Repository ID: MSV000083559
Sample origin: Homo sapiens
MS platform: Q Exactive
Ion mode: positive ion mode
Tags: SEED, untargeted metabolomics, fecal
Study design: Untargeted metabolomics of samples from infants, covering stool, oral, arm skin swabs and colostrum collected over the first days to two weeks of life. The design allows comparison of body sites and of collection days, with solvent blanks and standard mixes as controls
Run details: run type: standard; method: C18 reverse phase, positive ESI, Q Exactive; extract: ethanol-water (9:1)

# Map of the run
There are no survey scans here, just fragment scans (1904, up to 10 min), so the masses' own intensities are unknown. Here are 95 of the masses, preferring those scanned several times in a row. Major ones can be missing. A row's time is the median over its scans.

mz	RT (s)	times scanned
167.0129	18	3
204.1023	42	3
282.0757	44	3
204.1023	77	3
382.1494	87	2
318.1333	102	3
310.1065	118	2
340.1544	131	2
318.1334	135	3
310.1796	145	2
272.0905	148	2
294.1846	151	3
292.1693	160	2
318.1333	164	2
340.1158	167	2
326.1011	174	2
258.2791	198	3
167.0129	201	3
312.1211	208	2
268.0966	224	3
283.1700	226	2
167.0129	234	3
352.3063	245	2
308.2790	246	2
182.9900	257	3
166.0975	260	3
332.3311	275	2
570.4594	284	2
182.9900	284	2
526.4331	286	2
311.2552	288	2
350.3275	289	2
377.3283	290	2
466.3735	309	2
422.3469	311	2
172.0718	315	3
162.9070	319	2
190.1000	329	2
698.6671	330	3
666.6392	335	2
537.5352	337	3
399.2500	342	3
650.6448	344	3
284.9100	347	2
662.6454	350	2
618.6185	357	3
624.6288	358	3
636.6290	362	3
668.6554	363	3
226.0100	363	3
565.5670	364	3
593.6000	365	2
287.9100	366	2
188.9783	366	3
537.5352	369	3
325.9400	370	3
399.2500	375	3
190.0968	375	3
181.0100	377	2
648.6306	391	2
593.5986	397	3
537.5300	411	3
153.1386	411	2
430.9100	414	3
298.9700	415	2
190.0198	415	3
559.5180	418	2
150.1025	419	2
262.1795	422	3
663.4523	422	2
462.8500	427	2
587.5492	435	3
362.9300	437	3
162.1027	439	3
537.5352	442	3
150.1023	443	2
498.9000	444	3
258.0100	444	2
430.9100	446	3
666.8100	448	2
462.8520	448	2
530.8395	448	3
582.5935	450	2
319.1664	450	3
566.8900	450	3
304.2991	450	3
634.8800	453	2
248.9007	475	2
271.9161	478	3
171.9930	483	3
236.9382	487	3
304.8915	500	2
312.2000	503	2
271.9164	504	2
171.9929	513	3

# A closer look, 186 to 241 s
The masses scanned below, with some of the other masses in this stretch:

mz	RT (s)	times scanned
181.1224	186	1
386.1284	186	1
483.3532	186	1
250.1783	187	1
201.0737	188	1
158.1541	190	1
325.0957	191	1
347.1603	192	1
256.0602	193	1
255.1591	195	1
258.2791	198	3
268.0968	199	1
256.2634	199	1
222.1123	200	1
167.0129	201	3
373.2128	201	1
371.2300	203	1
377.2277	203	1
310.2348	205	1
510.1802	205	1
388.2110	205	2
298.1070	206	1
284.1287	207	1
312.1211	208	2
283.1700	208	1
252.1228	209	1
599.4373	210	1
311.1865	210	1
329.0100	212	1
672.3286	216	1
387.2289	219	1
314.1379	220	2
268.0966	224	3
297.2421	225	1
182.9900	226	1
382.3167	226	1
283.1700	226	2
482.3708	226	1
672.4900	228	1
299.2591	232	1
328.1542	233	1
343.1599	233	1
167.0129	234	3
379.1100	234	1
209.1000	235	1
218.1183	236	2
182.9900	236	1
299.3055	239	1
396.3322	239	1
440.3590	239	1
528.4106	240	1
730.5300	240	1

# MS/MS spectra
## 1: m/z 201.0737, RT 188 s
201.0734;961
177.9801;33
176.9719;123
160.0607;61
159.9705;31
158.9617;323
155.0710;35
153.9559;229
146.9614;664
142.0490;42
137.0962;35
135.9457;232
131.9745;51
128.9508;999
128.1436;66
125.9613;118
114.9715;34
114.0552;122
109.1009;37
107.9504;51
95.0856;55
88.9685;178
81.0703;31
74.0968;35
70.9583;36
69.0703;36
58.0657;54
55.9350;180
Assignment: Reads as inorganic or metal-containing ion. Estimated probability 0.80.

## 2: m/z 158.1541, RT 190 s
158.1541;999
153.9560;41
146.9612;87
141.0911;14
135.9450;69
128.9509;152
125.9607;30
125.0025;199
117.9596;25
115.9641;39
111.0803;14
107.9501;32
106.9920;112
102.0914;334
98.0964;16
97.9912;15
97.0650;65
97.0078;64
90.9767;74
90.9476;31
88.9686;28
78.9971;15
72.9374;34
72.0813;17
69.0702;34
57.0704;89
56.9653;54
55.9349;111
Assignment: Likely formula C9H19NO ([M+H]+, ion C9H20NO+).

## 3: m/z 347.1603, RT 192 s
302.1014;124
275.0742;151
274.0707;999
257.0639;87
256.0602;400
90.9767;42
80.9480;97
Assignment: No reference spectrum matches. Formula candidates: C18H23N2O5+ 0.20. Losses from the precursor: C2H7N to 302.1014.

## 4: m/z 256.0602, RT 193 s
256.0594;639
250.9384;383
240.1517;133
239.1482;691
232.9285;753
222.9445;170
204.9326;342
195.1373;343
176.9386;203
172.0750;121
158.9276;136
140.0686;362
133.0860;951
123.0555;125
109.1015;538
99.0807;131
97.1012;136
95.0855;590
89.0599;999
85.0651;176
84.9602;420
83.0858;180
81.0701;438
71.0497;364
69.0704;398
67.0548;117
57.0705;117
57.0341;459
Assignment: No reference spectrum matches. Formula: undetermined. Fragments with one fitting formula: 89.0599 C4H9O2+, 85.0651 C5H9O+, 81.0701 C6H9+, 71.0497 C4H7O+, 69.0704 C5H9+, 67.0548 C5H7+, 57.0705 C4H9+, 57.0341 C3H5O+. Possible markers: 89.0599 (polyethylene glycol unit).

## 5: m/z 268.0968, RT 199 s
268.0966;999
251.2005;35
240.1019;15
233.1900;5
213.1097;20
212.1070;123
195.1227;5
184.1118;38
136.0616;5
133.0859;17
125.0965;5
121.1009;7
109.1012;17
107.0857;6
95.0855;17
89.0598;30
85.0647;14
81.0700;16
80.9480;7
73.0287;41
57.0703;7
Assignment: Best ion formula, uncertain: C16H14NO3+. A better scan would help confirm this. Estimated probability 0.85.
Fragment ions:
- 268.0966: C16H14NO3+ (precursor)
- 240.1019: C15H14NO2+ (CO lost)
- 212.1070: C14H14NO+ (C2O2 lost)
- 184.1118: C13H14N+ (C3O3 lost)
- 81.0700: C6H9+
- 73.0287: C3H5O2+

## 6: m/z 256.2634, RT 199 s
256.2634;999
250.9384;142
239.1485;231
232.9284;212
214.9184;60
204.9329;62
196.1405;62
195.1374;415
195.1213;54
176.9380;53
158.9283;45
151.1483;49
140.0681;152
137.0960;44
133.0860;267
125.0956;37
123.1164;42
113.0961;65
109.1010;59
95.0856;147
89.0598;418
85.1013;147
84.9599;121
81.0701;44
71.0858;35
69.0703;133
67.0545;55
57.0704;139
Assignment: Best ion formula, uncertain: C16H34NO+. A better scan would help confirm this. Some main peaks are unassigned, so the spectrum may be mixed.

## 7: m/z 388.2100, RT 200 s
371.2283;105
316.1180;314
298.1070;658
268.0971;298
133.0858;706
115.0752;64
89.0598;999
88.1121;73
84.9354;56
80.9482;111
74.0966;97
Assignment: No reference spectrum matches. Formula: undetermined. Fragments with one fitting formula: 89.0598 C4H9O2+, 88.1121 C5H14N+, 74.0966 C4H12N+. Possible markers: 89.0598 (polyethylene glycol unit).

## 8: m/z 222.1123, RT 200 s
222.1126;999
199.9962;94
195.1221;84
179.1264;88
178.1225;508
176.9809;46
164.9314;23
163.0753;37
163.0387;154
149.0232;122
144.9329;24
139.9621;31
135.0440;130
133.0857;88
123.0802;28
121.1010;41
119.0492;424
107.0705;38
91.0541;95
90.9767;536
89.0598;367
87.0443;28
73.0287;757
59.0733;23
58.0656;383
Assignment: Best ion formula, uncertain: C12H16NO3+. Estimated probability 0.61.
Fragment ions:
- 222.1126: C12H16NO3+ (precursor)
- 178.1225: C11H16NO+ (CO2 lost)
- 163.0753: C10H11O2+ (C2H5NO lost)
- 163.0387: C9H7O3+ (C3H9N lost)
- 149.0232: C8H5O3+ (C4H11N lost)
- 135.0440: C8H7O2+ (C4H9NO lost)
- 121.1010: C9H13+
- 119.0492: C8H7O+
- 107.0705: C4H11O3+
- 91.0541: C7H7+
- 73.0287: C3H5O2+
- 58.0656: C3H8N+

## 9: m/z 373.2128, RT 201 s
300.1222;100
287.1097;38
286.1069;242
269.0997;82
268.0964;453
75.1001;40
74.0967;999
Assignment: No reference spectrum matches. Formula candidates: C21H29N2O4+ 0.25. Fragments with one fitting formula: 74.0967 C4H12N+.

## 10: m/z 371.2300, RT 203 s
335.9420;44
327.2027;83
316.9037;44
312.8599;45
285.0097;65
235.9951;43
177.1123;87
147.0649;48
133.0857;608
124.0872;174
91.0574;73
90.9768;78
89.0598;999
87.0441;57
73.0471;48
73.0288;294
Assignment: [M+H]+ of C16H34O9; best candidate, uncertain: Octaethylene glycol, OCCOCCOCCOCCOCCOCCOCCOCCO. Estimated probability 0.64.
Fragment ions:
- 327.2027: C14H31O8+ (C2H4O lost)
- 177.1123: C8H17O4+
- 147.0649: C6H11O4+
- 133.0857: C6H13O3+
- 89.0598: C4H9O2+
- 87.0441: C4H7O2+
- 73.0288: C3H5O2+
Structure candidates for C16H34O9 [M+H]+, most likely first:
- 64% Octaethylene glycol, OCCOCCOCCOCCOCCOCCOCCOCCO
- 36% not listed

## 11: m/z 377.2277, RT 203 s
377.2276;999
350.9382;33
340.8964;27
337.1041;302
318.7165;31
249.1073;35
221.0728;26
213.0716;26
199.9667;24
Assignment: Best ion formula, uncertain: C20H34NaO5+. A better scan would help confirm this.

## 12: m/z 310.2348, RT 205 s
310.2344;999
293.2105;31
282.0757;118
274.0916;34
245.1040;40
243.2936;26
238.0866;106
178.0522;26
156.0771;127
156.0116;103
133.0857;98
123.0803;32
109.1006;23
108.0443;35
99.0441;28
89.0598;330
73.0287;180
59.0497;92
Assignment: Likely formula C16H33NO3 ([M+Na]+, ion C16H33NNaO3+). This ion alone may not settle the call. Estimated probability 0.85.
Fragment ions:
- 310.2344: C16H33NNaO3+ (precursor)
- 293.2105: C16H30NaO3+ (NH3 lost)
- 123.0803: C8H11O+
- 109.1006: C8H13+
- 99.0441: C5H7O2+
- 73.0287: C3H5O2+
- 59.0497: C3H7O+

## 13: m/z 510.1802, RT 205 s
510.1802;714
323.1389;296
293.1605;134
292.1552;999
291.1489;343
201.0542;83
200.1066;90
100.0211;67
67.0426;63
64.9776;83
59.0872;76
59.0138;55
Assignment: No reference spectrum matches. Formula candidates: C24H32NO9S+ 0.09. Fragments with one fitting formula: 59.0138 C2H3O2+.

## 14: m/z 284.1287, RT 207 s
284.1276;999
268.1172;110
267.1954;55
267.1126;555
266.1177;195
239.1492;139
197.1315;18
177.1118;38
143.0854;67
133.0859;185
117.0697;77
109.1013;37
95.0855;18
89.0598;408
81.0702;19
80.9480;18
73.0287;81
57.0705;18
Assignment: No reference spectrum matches. Formula: undetermined. Losses from the precursor: H2O to 266.1177. Fragments with one fitting formula: 143.0854 C11H11+, 117.0697 C9H9+, 109.1013 C8H13+, 89.0598 C4H9O2+, 73.0287 C3H5O2+. Possible markers: 89.0598 (polyethylene glycol unit).

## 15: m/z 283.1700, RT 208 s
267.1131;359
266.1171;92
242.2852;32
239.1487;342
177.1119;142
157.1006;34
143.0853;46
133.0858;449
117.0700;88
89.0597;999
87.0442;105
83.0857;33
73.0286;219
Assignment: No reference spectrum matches. Formula: undetermined. Fragments with one fitting formula: 117.0700 C9H9+, 89.0597 C4H9O2+, 87.0442 C4H7O2+, 73.0286 C3H5O2+. Possible markers: 89.0597 (polyethylene glycol unit).

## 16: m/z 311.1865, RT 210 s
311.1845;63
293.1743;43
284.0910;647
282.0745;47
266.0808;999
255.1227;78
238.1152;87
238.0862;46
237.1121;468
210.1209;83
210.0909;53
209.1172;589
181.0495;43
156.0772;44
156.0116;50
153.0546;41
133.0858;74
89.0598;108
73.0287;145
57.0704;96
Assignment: Best ion formula, uncertain: C17H27O5+. A better scan would help confirm this. Some main peaks are unassigned, so the spectrum may be mixed.

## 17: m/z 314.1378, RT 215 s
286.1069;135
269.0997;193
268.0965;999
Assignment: [M+H]+ of C18H19NO4, probably Coumarin 314, CCOC(=O)c1cc2cc3c4c(c2oc1=O)CCCN4CCC3. Estimated probability 0.88.
Fragment ions:
- 286.1069: C16H16NO4+ (C2H4 lost)
- 268.0965: C16H14NO3+ (C2H6O lost)
Structure candidates for C18H19NO4 [M+H]+, most likely first:
- 88% Coumarin 314, CCOC(=O)c1cc2cc3c4c(c2oc1=O)CCCN4CCC3
- 12% not listed

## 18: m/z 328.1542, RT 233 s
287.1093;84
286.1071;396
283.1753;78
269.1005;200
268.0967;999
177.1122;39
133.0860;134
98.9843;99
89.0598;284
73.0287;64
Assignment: Likely formula C19H21NO4 ([M+H]+, ion C19H22NO4+). Estimated probability 0.95.
Fragment ions:
- 286.1071: C16H16NO4+ (C3H6 lost)
- 268.0967: C16H14NO3+ (C3H8O lost)
- 73.0287: C3H5O2+
Structure candidates for C19H21NO4 [M+H]+, most likely first:
- 46% CC(C)OC(=O)c1cc2cc3c4c(c2oc1=O)CCCN4CCC3
- 3% CCCOC(=O)c1cc2cc3c4c(c2oc1=O)CCCN4CCC3 (in silico)
- 51% not listed

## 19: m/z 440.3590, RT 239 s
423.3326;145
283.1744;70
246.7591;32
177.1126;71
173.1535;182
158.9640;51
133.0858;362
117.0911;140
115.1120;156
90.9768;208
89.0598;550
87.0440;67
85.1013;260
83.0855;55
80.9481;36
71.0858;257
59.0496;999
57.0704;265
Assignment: Likely formula C22H46O7 ([M+NH4]+, ion C22H50NO7+). Estimated probability 0.97. Likely class: Organooxygen compounds.
Fragment ions:
- 423.3326: C22H47O7+ (NH3 lost)
- 283.1744: C12H27O7+
- 177.1126: C8H17O4+
- 173.1535: C10H21O2+
- 133.0858: C6H13O3+
- 117.0911: C6H13O2+
- 115.1120: C7H15O+
- 89.0598: C4H9O2+
- 87.0440: C4H7O2+
- 85.1013: C6H13+
- 83.0855: C6H11+
- 71.0858: C5H11+
- 59.0496: C3H7O+
- 57.0704: C4H9+
Structure candidates for C22H46O7 [M+NH4]+, most likely first:
- 44% CCCCCCCCCCOCCOCCOCCOCCOCCOCCO
- 7% CC(C)CCCCCCCOCCOCCOCCOCCOCCOCCO
- 49% not listed

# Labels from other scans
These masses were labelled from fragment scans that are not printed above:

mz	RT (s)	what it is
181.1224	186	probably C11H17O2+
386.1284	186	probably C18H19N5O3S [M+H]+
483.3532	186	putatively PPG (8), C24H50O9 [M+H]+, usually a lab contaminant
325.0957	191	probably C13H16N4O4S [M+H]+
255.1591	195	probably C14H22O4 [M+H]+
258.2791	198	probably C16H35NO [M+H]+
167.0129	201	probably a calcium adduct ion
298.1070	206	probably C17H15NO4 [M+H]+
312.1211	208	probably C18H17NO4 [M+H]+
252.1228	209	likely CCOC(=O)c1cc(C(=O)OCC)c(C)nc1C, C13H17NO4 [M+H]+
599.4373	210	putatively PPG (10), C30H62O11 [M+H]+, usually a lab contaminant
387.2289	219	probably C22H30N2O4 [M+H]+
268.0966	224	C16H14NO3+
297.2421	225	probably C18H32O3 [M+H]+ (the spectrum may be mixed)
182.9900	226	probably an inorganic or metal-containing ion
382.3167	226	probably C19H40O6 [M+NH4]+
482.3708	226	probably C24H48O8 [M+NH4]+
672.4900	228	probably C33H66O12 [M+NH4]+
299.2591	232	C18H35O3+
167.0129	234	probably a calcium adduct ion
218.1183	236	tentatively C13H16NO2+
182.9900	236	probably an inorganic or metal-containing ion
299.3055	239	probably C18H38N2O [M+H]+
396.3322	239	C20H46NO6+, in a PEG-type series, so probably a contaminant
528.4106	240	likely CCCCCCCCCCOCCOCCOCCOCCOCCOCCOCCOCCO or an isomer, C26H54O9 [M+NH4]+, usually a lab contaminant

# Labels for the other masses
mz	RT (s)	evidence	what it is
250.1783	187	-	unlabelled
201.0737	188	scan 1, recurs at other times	probably an inorganic or metal-containing ion (perhaps background, or a peak's tail)
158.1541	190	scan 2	probably C9H19NO [M+H]+
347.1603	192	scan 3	unlabelled
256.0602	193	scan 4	unlabelled
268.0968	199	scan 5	tentatively C16H14NO3+
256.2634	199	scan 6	tentatively C16H34NO+ (the spectrum may be mixed)
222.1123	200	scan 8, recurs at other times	tentatively C12H16NO3+ (perhaps background, or a peak's tail)
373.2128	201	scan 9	unlabelled
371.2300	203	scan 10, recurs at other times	tentatively Octaethylene glycol, C16H34O9 [M+H]+, usually a lab contaminant (perhaps background, or a peak's tail)
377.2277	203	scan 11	tentatively C20H34NaO5+
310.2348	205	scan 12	probably C16H33NO3 [M+Na]+
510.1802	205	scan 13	unlabelled
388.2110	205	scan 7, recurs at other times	unlabelled (perhaps background, or a peak's tail)
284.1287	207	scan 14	unlabelled
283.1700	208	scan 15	unlabelled
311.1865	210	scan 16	tentatively C17H27O5+ (the spectrum may be mixed)
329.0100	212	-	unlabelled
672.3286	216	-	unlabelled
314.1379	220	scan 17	likely Coumarin 314, C18H19NO4 [M+H]+, usually a lab contaminant
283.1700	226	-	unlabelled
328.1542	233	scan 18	probably C19H21NO4 [M+H]+
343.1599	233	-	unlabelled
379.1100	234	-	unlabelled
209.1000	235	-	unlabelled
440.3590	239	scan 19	probably C22H46O7 [M+NH4]+, in a PEG-type series, so probably a contaminant
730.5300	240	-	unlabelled